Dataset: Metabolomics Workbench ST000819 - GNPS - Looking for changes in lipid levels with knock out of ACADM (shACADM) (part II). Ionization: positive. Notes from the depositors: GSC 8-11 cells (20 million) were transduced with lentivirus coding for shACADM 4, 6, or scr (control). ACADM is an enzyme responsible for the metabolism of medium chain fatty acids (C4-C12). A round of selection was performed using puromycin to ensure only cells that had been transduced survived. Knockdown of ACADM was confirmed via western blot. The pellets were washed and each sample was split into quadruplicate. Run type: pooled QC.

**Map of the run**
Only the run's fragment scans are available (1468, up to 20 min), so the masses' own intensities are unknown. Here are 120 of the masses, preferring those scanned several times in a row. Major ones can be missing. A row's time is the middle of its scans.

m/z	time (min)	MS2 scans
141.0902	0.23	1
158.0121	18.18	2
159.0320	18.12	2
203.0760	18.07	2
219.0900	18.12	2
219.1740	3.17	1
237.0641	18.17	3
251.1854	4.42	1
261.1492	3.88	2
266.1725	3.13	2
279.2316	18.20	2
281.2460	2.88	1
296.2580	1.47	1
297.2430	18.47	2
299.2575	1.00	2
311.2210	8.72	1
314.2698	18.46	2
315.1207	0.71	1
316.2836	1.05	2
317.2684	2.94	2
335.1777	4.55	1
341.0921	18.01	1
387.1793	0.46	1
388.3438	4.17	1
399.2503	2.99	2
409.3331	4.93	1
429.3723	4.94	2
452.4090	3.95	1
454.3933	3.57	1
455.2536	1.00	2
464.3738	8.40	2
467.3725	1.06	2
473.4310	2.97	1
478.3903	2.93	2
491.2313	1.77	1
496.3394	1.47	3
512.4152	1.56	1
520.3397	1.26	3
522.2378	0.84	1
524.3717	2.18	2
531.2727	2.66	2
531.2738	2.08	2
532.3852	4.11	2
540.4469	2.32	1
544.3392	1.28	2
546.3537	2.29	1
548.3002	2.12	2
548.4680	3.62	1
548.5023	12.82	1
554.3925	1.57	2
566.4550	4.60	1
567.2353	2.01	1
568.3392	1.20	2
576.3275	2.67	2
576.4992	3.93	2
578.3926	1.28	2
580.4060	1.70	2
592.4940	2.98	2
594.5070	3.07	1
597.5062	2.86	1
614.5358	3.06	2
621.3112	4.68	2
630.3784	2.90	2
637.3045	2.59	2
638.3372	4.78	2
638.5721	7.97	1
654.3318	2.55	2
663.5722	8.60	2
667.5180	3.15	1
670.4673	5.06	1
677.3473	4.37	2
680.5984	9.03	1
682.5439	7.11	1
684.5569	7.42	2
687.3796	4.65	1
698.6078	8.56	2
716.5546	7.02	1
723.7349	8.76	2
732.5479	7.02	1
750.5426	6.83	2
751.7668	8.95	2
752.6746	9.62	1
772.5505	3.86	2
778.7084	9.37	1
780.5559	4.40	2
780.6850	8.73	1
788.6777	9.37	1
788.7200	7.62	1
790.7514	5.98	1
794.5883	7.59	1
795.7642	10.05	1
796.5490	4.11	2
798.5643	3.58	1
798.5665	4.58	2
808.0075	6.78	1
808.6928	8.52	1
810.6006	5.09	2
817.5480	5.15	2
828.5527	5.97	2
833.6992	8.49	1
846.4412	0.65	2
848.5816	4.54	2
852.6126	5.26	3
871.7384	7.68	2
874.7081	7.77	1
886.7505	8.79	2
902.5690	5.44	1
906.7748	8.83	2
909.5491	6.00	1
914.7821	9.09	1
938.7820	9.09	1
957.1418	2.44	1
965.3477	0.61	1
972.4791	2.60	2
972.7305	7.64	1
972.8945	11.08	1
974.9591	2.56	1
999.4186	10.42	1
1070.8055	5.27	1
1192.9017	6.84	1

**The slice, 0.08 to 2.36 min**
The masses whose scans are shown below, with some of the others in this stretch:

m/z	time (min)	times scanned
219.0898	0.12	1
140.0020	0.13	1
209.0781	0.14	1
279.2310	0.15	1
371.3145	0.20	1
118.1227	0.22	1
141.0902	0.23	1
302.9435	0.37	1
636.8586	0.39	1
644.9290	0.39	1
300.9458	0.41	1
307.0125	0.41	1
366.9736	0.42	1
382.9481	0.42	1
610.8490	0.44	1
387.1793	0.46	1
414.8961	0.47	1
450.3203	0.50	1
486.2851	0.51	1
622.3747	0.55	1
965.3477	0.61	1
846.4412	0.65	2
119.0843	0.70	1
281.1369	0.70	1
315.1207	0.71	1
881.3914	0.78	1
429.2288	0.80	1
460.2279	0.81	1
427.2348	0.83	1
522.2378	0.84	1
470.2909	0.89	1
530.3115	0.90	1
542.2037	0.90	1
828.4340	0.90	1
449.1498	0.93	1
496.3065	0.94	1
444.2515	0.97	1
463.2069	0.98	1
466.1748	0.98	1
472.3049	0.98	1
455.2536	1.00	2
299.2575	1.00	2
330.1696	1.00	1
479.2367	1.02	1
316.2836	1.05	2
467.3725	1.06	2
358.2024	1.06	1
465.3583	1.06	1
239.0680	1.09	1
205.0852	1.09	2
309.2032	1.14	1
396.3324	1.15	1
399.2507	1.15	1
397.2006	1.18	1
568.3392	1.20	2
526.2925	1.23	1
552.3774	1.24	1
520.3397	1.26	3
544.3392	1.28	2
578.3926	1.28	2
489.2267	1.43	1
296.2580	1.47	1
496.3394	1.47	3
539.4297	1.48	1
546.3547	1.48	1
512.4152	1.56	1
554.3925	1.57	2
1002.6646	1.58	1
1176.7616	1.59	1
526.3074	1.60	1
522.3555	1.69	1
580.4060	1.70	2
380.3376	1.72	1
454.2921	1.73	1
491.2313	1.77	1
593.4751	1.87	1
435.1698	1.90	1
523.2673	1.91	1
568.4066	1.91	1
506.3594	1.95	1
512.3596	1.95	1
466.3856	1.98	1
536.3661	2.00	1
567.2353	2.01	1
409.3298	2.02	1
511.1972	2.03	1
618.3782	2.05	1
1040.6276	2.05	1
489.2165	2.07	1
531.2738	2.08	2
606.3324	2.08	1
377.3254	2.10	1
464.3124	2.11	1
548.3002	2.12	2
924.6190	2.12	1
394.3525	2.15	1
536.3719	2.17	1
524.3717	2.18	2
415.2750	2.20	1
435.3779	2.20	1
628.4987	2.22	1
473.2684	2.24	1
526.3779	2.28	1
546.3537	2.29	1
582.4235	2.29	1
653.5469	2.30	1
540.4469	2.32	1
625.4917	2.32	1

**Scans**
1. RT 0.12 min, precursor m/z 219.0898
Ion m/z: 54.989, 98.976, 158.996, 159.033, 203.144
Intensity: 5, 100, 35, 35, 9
Reads as metal adduct ion.

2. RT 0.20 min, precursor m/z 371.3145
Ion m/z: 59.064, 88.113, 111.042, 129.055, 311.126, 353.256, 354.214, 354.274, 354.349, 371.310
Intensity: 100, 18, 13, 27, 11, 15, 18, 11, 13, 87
Tentative composition C22H43O4+. The call may need more than this one scan.

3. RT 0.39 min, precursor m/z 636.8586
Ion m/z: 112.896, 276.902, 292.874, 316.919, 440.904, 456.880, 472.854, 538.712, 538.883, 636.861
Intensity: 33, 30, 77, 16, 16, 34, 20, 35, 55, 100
Reads as inorganic or metal-containing ion.

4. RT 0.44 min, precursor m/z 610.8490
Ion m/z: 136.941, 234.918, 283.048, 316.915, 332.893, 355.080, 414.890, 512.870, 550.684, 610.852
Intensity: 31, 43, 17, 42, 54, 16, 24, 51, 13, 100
Reads as inorganic or metal-containing ion.

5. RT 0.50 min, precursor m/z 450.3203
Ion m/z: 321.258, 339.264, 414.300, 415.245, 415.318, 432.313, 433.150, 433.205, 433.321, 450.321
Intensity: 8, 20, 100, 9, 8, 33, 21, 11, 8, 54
Likely glycodeoxycholic acid, CC(CCC(=O)NCC(=O)O)C1CCC2C3CCC4CC(O)CCC4(C)C3CC(O)C12C or a close isomer (C26H43NO5, [M+H]+).
Peaks: 321.258 C24H33+; 414.300 C26H40NO3+ (loss of 2 H2O); 432.313 C26H42NO4+ (loss of H2O); 450.321 precursor
Possible structures for C26H43NO5 [M+H]+ (probability): 0.38 glycodeoxycholic acid, CC(CCC(=O)NCC(=O)O)C1CCC2C3CCC4CC(O)CCC4(C)C3CC(O)C12C; 0.04 Glycohyodeoxycholic acid, CC(CCC(=O)NCC(=O)O)C1CCC2C3CC(O)C4CC(O)CCC4(C)C3CCC12C; 0.58 other

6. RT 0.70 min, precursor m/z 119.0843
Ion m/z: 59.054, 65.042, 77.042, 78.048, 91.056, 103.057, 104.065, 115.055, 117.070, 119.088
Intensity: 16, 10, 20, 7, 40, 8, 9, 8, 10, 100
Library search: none. No confident formula. By mass alone: 117.070 C9H9+.

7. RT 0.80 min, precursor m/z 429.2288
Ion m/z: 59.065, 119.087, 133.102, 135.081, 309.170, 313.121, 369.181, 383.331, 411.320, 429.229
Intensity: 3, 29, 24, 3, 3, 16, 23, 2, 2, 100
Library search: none. No confident formula. By mass alone: 135.081 C9H11O+, 133.102 C10H13+.

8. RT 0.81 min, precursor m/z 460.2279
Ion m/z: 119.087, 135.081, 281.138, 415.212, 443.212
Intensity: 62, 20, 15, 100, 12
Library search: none. Formula candidates: C23H35NNaO7+, score 0.14; C18H39NO10P+, score 0.14. By mass alone: 135.081 C9H11O+, 119.087 C9H11+.

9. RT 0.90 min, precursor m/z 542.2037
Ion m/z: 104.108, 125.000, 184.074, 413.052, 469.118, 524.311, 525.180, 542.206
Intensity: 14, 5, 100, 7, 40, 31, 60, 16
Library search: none. Formula candidates: C32H29N3NaO4+, score 0.12; C23H37NNaO10S+, score 0.11. Losses from the precursor: NH3 to 525.180. By mass alone: 104.108 C5H14NO+.

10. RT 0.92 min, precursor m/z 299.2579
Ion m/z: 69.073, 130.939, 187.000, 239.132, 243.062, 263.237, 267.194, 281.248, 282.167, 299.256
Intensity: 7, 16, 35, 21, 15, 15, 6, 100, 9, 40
Likely formula C18H34O3 ([M+H]+, ion C18H35O3+). A better scan would help confirm this.
Peaks: 263.237 C18H31O+ (loss of 2 H2O); 281.248 C18H33O2+ (loss of H2O); 299.256 precursor
Possible structures for C18H34O3 [M+H]+ (probability): 0.10 10-Oxooctadecanoic acid, CCCCCCCCC(=O)CCCCCCCCC(=O)O; 0.06 12-Oxooctadecanoic acid, CCCCCCC(=O)CCCCCCCCCCC(=O)O; 0.03 4-Oxooctadecanoic acid, CCCCCCCCCCCCCCC(=O)CCC(=O)O; 0.81 other

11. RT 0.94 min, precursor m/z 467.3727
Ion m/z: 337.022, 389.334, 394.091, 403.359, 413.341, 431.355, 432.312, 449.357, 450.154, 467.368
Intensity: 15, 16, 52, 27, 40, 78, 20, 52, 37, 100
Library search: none. No confident formula. Losses from the precursor: 2 H2O to 431.355, 3 H2O to 413.341, CH2O2 + H2O to 403.359.

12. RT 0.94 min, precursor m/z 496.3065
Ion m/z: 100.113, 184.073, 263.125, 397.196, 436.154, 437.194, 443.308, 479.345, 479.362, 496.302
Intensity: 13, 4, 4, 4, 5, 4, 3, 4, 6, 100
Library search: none. No confident formula. By mass alone: 100.113 C6H14N+.

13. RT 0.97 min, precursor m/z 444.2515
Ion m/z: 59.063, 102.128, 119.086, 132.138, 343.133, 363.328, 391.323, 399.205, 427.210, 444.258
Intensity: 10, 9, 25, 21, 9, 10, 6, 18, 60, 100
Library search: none. No confident formula. By mass alone: 132.138 C7H18NO+, 119.086 C9H11+, 102.128 C6H16N+.

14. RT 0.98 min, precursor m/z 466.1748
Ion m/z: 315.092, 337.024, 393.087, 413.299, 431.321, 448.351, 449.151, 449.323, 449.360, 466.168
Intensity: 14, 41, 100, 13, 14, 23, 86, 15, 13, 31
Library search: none. No confident formula. Losses from the precursor: NH3 to 449.151.

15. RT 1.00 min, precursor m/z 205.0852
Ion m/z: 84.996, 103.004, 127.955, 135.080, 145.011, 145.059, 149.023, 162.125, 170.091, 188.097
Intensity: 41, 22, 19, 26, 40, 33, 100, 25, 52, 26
Tentative composition C12H13O3+. A better scan would help confirm this. Some main peaks are unassigned, so the spectrum may be mixed.

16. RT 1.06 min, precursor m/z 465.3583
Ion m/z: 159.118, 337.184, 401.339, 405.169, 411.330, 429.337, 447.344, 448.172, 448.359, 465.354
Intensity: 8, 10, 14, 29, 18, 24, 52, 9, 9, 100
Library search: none. No confident formula. Losses from the precursor: 2 H2O to 429.337, 3 H2O to 411.330. By mass alone: 159.118 C12H15+.

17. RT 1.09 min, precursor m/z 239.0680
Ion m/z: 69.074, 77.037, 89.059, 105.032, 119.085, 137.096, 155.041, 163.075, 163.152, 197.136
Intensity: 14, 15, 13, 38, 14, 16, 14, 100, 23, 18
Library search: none. No confident formula. By mass alone: 89.059 C4H9O2+.

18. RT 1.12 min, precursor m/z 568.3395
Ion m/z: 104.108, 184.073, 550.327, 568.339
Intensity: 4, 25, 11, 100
Lipid: LPC 22:6 (C30H50NO7P, [M+H]+).
Peaks: 104.108 C5H14NO+; 184.073 C5H15NO4P+; 550.327 C30H49NO6P+ (loss of H2O); 568.339 precursor

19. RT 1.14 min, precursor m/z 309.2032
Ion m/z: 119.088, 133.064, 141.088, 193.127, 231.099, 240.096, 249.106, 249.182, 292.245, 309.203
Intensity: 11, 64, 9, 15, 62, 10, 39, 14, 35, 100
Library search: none. No confident formula. Losses from the precursor: C2H4O2 to 249.182.

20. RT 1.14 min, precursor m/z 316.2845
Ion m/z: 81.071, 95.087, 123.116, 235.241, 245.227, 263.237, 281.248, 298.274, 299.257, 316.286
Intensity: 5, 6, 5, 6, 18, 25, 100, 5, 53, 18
This mass peaks at the same time as that of scan 10, and the two masses fit one molecule, C18H34O3, as [M+H]+ there and [M+NH4]+ here. The ion is then C18H38NO3+.
Peaks: 81.071 C6H9+; 95.087 C7H11+; 123.116 C9H15+; 245.227 C18H29+; 263.237 C18H31O+ (loss of 2 H2O + NH3); 281.248 C18H33O2+ (loss of H2O + NH3); 298.274 C18H36NO2+ (loss of H2O); 299.257 C18H35O3+ (loss of NH3); 316.286 precursor
Possible structures for C18H34O3 [M+NH4]+ (probability): 0.19 10-Oxooctadecanoic acid, CCCCCCCCC(=O)CCCCCCCCC(=O)O; 0.13 FA 18:1+1O, CCCCCCCCC1OC1CCCCCCCC(=O)O; 0.10 9-Oxooctadecanoic acid, CCCCCCCCCC(=O)CCCCCCCC(=O)O; 0.03 8-oxo-octadecanoic acid, CCCCCCCCCCC(=O)CCCCCCC(=O)O; 0.03 12-Oxooctadecanoic acid, CCCCCCC(=O)CCCCCCCCCCC(=O)O; 0.52 other

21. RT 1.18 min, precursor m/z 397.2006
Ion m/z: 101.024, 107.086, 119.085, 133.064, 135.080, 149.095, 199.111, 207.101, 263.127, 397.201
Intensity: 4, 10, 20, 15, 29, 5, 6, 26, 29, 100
Tentative composition C24H29O5+.
Peaks: 101.024 C4H5O3+; 107.086 C8H11+; 119.085 C9H11+; 135.080 C9H11O+; 199.111 C14H15O+; 207.101 C12H15O3+; 397.201 precursor
Possible structures for C24H30O6 [M+H-H2O]+ (probability): 0.10 Dimethyldibenzylidene sorbitol, Cc1ccc(C2OC3COC(c4ccc(C)c(C)c4)OC3C(C(O)CO)O2)cc1C; 0.03 Cc1cc(C)cc(C2OC3COC(c4cc(C)cc(C)c4)OC3C(C(O)CO)O2)c1; 0.87 other

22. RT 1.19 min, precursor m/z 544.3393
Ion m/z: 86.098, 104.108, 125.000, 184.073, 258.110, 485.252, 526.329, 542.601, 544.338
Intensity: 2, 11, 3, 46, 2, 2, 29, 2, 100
LPC 20:4, C28H50NO7P, [M+H]+; lysophosphatidylcholine by its class-specific fragments.
Peaks: 104.108 C5H14NO+; 125.000 C2H6O4P+; 258.110 C8H21NO6P+; 526.329 C28H49NO6P+ (loss of H2O); 544.338 precursor

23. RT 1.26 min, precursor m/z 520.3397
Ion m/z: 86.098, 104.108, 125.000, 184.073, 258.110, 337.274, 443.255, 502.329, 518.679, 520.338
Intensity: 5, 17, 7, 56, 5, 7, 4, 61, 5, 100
Level 3: LPC 18:2 | C26H50NO7P | [M+H]+. Double-bond position and branching are not determined.
Peaks: 104.108 C5H14NO+; 125.000 C2H6O4P+; 258.110 C8H21NO6P+; 337.274 C21H37O3+; 443.255 C23H40O6P+; 502.329 C26H49NO6P+ (loss of H2O); 520.338 precursor

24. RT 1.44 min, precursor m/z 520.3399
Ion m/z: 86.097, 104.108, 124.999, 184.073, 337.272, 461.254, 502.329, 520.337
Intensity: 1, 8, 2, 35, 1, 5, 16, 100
lysophosphatidylcholine; LPC 18:2; C26H50NO7P; [M+H]+. Double-bond position and branching are not determined.
Peaks: 86.097 C5H12N+; 104.108 C5H14NO+; 124.999 C2H6O4P+; 184.073 C5H15NO4P+; 502.329 C26H49NO6P+ (loss of H2O); 520.337 precursor

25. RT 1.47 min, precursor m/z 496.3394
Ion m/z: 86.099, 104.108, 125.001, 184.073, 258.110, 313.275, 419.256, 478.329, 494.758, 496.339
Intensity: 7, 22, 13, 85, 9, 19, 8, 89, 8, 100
LPC 16:0, C24H50NO7P, [M+H]+; lysophosphatidylcholine by its class-specific fragments. The spectrum gives chain length, not branching or attachment site.
Peaks: 104.108 C5H14NO+; 125.001 C2H6O4P+; 184.073 C5H15NO4P+; 258.110 C8H21NO6P+; 313.275 C19H37O3+; 419.256 C21H40O6P+; 478.329 C24H49NO6P+ (loss of H2O); 496.339 precursor

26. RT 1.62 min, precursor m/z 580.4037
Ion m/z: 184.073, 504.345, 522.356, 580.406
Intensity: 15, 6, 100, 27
Ion formula C27H59NNaO10+; adduct and structure open. This ion alone may not settle the call. Some main peaks are unassigned, so the spectrum may be mixed.

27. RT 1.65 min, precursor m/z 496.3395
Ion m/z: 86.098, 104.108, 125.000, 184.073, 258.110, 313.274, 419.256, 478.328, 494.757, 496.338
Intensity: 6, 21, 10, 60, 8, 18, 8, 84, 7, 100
LPC 16:0, C24H50NO7P, [M+H]+; lysophosphatidylcholine by its class-specific fragments. Branching and the place of the chain on the backbone are not determined.
Peaks: 104.108 C5H14NO+; 125.000 C2H6O4P+; 258.110 C8H21NO6P+; 313.274 C19H37O3+; 419.256 C21H40O6P+; 478.328 C24H49NO6P+ (loss of H2O); 496.338 precursor

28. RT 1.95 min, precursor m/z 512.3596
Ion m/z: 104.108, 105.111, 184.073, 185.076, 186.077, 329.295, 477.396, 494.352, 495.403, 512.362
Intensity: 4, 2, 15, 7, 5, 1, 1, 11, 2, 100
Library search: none. No confident formula. Losses from the precursor: H2O to 494.352. By mass alone: 104.108 C5H14NO+.

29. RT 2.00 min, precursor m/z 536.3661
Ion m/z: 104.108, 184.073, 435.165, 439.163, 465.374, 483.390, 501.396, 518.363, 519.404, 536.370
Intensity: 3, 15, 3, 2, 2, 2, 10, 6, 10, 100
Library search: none. No confident formula. By mass alone: 104.108 C5H14NO+.

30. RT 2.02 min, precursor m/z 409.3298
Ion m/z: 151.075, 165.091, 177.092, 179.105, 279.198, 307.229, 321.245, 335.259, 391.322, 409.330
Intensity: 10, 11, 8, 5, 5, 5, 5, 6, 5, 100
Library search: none. Formula candidates: C25H45O4+, score 0.87. Assuming C25H45O4+: fragment formulas: 391.322 C25H43O3+, 335.259 C21H35O3+, 321.245 C20H33O3+, 307.229 C19H31O3+, 177.092 C11H13O2+, 165.091 C10H13O2+, 151.075 C9H11O2+.

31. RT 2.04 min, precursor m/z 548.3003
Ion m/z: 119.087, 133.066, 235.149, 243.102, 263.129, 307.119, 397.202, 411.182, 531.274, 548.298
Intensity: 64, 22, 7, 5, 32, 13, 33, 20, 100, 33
Likely formula C33H38O6 ([M+NH4]+, ion C33H42NO6+).
Peaks: 119.087 C9H11+; 133.066 C9H9O+; 235.149 C18H19+; 243.102 C15H15O3+; 263.129 C15H19O4+; 307.119 C16H19O6+; 397.202 C24H29O5+; 411.182 C24H27O6+; 531.274 C33H39O6+ (loss of NH3); 548.298 precursor

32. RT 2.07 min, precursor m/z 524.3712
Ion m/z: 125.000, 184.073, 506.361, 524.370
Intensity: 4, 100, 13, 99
Ion formula C26H55NO7P+; adduct and structure open.
Peaks: 125.000 C2H6O4P+; 184.073 C5H15NO4P+; 506.361 C26H53NO6P+ (loss of H2O); 524.370 precursor

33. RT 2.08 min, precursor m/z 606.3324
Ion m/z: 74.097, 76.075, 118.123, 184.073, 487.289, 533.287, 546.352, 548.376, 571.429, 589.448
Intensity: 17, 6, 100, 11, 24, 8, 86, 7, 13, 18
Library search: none. No confident formula. By mass alone: 118.123 C6H16NO+, 76.075 C3H10NO+, 74.097 C4H12N+.

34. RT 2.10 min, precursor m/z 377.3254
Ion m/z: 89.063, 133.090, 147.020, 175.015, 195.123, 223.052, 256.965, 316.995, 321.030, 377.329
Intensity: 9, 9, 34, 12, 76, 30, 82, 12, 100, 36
Tentative composition C21H45O5+.

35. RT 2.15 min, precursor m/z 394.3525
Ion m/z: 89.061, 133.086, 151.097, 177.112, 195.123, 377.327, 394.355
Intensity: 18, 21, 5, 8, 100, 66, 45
Likely formula C21H44O5 ([M+NH4]+, ion C21H48NO5+).
Peaks: 151.097 C6H15O4+; 195.123 C8H19O5+; 377.327 C21H45O5+ (loss of NH3); 394.355 precursor
Possible structures for C21H44O5 [M+NH4]+ (probability): 0.26 2-[2-[2-(2-tridecoxyethoxy)ethoxy]ethoxy]ethanol, CCCCCCCCCCCCCOCCOCCOCCOCCO; 0.03 2-[2-[2-[2-(11-methyldodecoxy)ethoxy]ethoxy]ethoxy]ethanol, CC(C)CCCCCCCCCCOCCOCCOCCOCCO; 0.71 other

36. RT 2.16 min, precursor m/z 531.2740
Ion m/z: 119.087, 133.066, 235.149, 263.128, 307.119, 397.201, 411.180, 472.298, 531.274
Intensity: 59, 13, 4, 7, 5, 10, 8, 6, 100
Appears at about the same time as scan 31, and together they fit one molecule, C33H38O6, as [M+NH4]+ there and [M+H]+ here. So this ion is probably C33H39O6+.
Peaks: 119.087 C9H11+; 133.066 C9H9O+; 235.149 C18H19+; 263.128 C15H19O4+; 307.119 C16H19O6+; 397.201 C24H29O5+; 411.180 C24H27O6+; 531.274 precursor

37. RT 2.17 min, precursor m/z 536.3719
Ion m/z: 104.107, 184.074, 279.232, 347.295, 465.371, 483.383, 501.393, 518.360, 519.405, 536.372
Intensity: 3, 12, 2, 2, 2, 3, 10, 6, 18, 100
LPC 19:1, C27H54NO7P, [M+H]+; lysophosphatidylcholine by its class-specific fragments.
Peaks: 104.107 C5H14NO+; 184.074 C5H15NO4P+; 279.232 C18H31O2+; 465.371 C25H54O5P+ (loss of C2HNO2); 518.360 C27H53NO6P+ (loss of H2O); 536.372 precursor

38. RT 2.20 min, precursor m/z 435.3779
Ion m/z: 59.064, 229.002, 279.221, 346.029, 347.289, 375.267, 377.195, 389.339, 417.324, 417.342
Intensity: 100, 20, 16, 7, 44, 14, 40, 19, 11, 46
Tentative composition C23H51N2O5+. This ion alone may not settle the call.

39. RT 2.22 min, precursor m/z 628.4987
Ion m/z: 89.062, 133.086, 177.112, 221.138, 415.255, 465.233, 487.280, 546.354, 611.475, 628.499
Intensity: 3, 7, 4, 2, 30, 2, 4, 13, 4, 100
Likely formula C32H66O10 ([M+NH4]+, ion C32H70NO10+). Class: Organooxygen compounds.
Peaks: 133.086 C6H13O3+; 177.112 C8H17O4+; 221.138 C10H21O5+; 415.255 C18H39O10+; 611.475 C32H67O10+ (loss of NH3); 628.499 precursor
Possible structures for C32H66O10 [M+NH4]+ (probability): 0.44 CCCCCCCCCCCCCCOCCOCCOCCOCCOCCOCCOCCOCCOCCO; 0.03 CCCCCCCCCCCCC(C)OCCOCCOCCOCCOCCOCCOCCOCCOCCO (in silico); 0.53 other

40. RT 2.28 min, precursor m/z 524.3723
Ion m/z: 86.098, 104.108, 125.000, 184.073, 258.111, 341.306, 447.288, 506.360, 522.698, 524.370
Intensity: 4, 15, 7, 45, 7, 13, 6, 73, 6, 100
Lipid: LPC 18:0 (C26H54NO7P, [M+H]+).
Peaks: 104.108 C5H14NO+; 125.000 C2H6O4P+; 184.073 C5H15NO4P+; 258.111 C8H21NO6P+; 341.306 C21H41O3+; 447.288 C23H44O6P+; 506.360 C26H53NO6P+ (loss of H2O); 524.370 precursor

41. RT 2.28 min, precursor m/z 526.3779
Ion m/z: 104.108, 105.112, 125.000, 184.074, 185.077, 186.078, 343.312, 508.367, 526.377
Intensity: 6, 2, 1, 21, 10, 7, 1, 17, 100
Tentative composition C26H55NO7P+. What was isolated is the M+2 isotope of that ion.

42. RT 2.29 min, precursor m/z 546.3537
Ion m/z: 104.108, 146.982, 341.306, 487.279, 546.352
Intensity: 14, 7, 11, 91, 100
C26H54NO7P, seen as [M+Na]+: LPC 18:0.
Peaks: 104.108 C5H14NO+; 146.982 C2H5NaO4P+; 341.306 C21H41O3+; 487.279 C23H45NaO7P+ (loss of C3H9N); 546.352 precursor

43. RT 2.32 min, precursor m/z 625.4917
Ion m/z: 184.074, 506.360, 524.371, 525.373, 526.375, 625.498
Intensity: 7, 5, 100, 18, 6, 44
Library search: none. Formula candidates: C32H70N2O7P+, score 0.32.

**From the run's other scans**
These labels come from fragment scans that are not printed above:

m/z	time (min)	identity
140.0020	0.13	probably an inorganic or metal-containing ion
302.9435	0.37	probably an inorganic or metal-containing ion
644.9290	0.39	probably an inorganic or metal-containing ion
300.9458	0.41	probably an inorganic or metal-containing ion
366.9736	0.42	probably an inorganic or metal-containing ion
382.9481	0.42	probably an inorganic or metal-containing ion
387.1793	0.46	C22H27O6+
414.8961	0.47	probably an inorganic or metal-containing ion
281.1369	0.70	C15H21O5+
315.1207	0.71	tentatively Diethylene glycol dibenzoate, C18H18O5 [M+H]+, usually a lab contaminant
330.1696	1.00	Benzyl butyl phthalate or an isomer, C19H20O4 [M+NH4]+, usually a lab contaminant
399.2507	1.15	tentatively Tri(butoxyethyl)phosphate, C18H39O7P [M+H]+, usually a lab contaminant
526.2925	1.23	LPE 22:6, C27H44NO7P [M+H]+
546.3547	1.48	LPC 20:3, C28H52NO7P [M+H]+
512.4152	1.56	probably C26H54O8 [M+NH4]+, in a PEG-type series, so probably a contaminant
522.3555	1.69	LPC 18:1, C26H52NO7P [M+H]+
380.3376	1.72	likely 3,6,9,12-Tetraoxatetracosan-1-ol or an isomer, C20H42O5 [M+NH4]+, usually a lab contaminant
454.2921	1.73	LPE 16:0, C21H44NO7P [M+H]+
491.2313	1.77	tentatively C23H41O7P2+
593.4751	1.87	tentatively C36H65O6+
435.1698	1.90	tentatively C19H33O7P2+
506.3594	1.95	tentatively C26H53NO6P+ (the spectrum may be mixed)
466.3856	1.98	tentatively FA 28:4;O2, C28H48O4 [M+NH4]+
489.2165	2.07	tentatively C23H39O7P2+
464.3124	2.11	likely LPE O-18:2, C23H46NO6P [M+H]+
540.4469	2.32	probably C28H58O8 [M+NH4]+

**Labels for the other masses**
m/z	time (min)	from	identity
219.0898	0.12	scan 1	probably a metal adduct ion
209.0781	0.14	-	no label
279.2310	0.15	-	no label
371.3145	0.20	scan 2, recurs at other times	tentatively C22H43O4+ (perhaps background, or a peak's tail)
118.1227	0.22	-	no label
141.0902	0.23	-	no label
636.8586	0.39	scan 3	probably an inorganic or metal-containing ion
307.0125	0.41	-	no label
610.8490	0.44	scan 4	probably an inorganic or metal-containing ion
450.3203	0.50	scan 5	likely glycodeoxycholic acid or an isomer, C26H43NO5 [M+H]+
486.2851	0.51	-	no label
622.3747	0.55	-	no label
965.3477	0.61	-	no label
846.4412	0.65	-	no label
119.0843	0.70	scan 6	no label
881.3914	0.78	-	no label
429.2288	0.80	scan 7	no label
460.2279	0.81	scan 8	no label
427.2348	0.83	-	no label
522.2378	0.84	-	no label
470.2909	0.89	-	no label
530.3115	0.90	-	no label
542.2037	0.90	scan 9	no label
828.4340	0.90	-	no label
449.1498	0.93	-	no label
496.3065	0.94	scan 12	no label
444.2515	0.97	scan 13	no label
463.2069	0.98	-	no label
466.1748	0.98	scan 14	no label
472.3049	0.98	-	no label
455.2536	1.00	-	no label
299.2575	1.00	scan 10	probably C18H34O3 [M+H]+
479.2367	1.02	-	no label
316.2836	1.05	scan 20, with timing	probably [M+NH4]+ of the molecule that gives 299.2575 (C18H34O3)
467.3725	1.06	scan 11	no label
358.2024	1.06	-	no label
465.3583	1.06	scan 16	no label
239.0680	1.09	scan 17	no label
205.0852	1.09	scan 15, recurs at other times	tentatively C12H13O3+ (the spectrum may be mixed) (perhaps background, or a peak's tail)
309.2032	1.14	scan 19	no label
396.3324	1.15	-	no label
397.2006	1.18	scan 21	tentatively C24H29O5+
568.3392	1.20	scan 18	LPC 22:6, C30H50NO7P [M+H]+
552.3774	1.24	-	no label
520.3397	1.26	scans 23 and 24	LPC 18:2, C26H50NO7P [M+H]+
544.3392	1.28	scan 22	LPC 20:4, C28H50NO7P [M+H]+
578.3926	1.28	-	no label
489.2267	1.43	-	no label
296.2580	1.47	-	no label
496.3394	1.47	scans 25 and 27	LPC 16:0, C24H50NO7P [M+H]+
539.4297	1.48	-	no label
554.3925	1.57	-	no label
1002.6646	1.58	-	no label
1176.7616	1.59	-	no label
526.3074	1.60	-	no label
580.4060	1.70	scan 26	probably C27H59NNaO10+ (the spectrum may be mixed)
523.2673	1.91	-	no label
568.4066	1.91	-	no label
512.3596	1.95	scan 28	no label
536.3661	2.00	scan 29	no label
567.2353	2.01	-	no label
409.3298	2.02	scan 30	no label
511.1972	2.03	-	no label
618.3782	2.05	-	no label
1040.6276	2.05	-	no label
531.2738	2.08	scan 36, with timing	probably [M+H]+ of the molecule that gives 548.3002 (C33H38O6)
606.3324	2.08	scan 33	no label
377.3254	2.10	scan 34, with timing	probably [M+H]+ of the molecule that gives 394.3525 (C21H44O5)
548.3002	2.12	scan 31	probably C33H38O6 [M+NH4]+
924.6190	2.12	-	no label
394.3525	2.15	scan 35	probably C21H44O5 [M+NH4]+
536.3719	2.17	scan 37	LPC 19:1, C27H54NO7P [M+H]+
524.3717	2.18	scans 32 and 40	LPC 18:0, C26H54NO7P [M+H]+
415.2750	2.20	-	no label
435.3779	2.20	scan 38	tentatively C23H51N2O5+
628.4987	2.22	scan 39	probably C32H66O10 [M+NH4]+
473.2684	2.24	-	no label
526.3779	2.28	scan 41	perhaps an isotope peak of C26H55NO7P+
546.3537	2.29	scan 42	putatively LPC 18:0, C26H54NO7P [M+Na]+
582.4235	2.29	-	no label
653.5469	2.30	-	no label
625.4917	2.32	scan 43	no label

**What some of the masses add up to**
- At 1.00 min, 2 masses probably come from one molecule, C18H34O3: 299.2575 [M+H]+ and 316.2836 [M+NH4]+.
- At 2.12 min, 2 masses probably come from one molecule, C33H38O6: 548.3002 [M+NH4]+ and 531.2738 [M+H]+.
- At 2.15 min, 2 masses probably come from one molecule, C21H44O5: 394.3525 [M+NH4]+ and 377.3254 [M+H]+.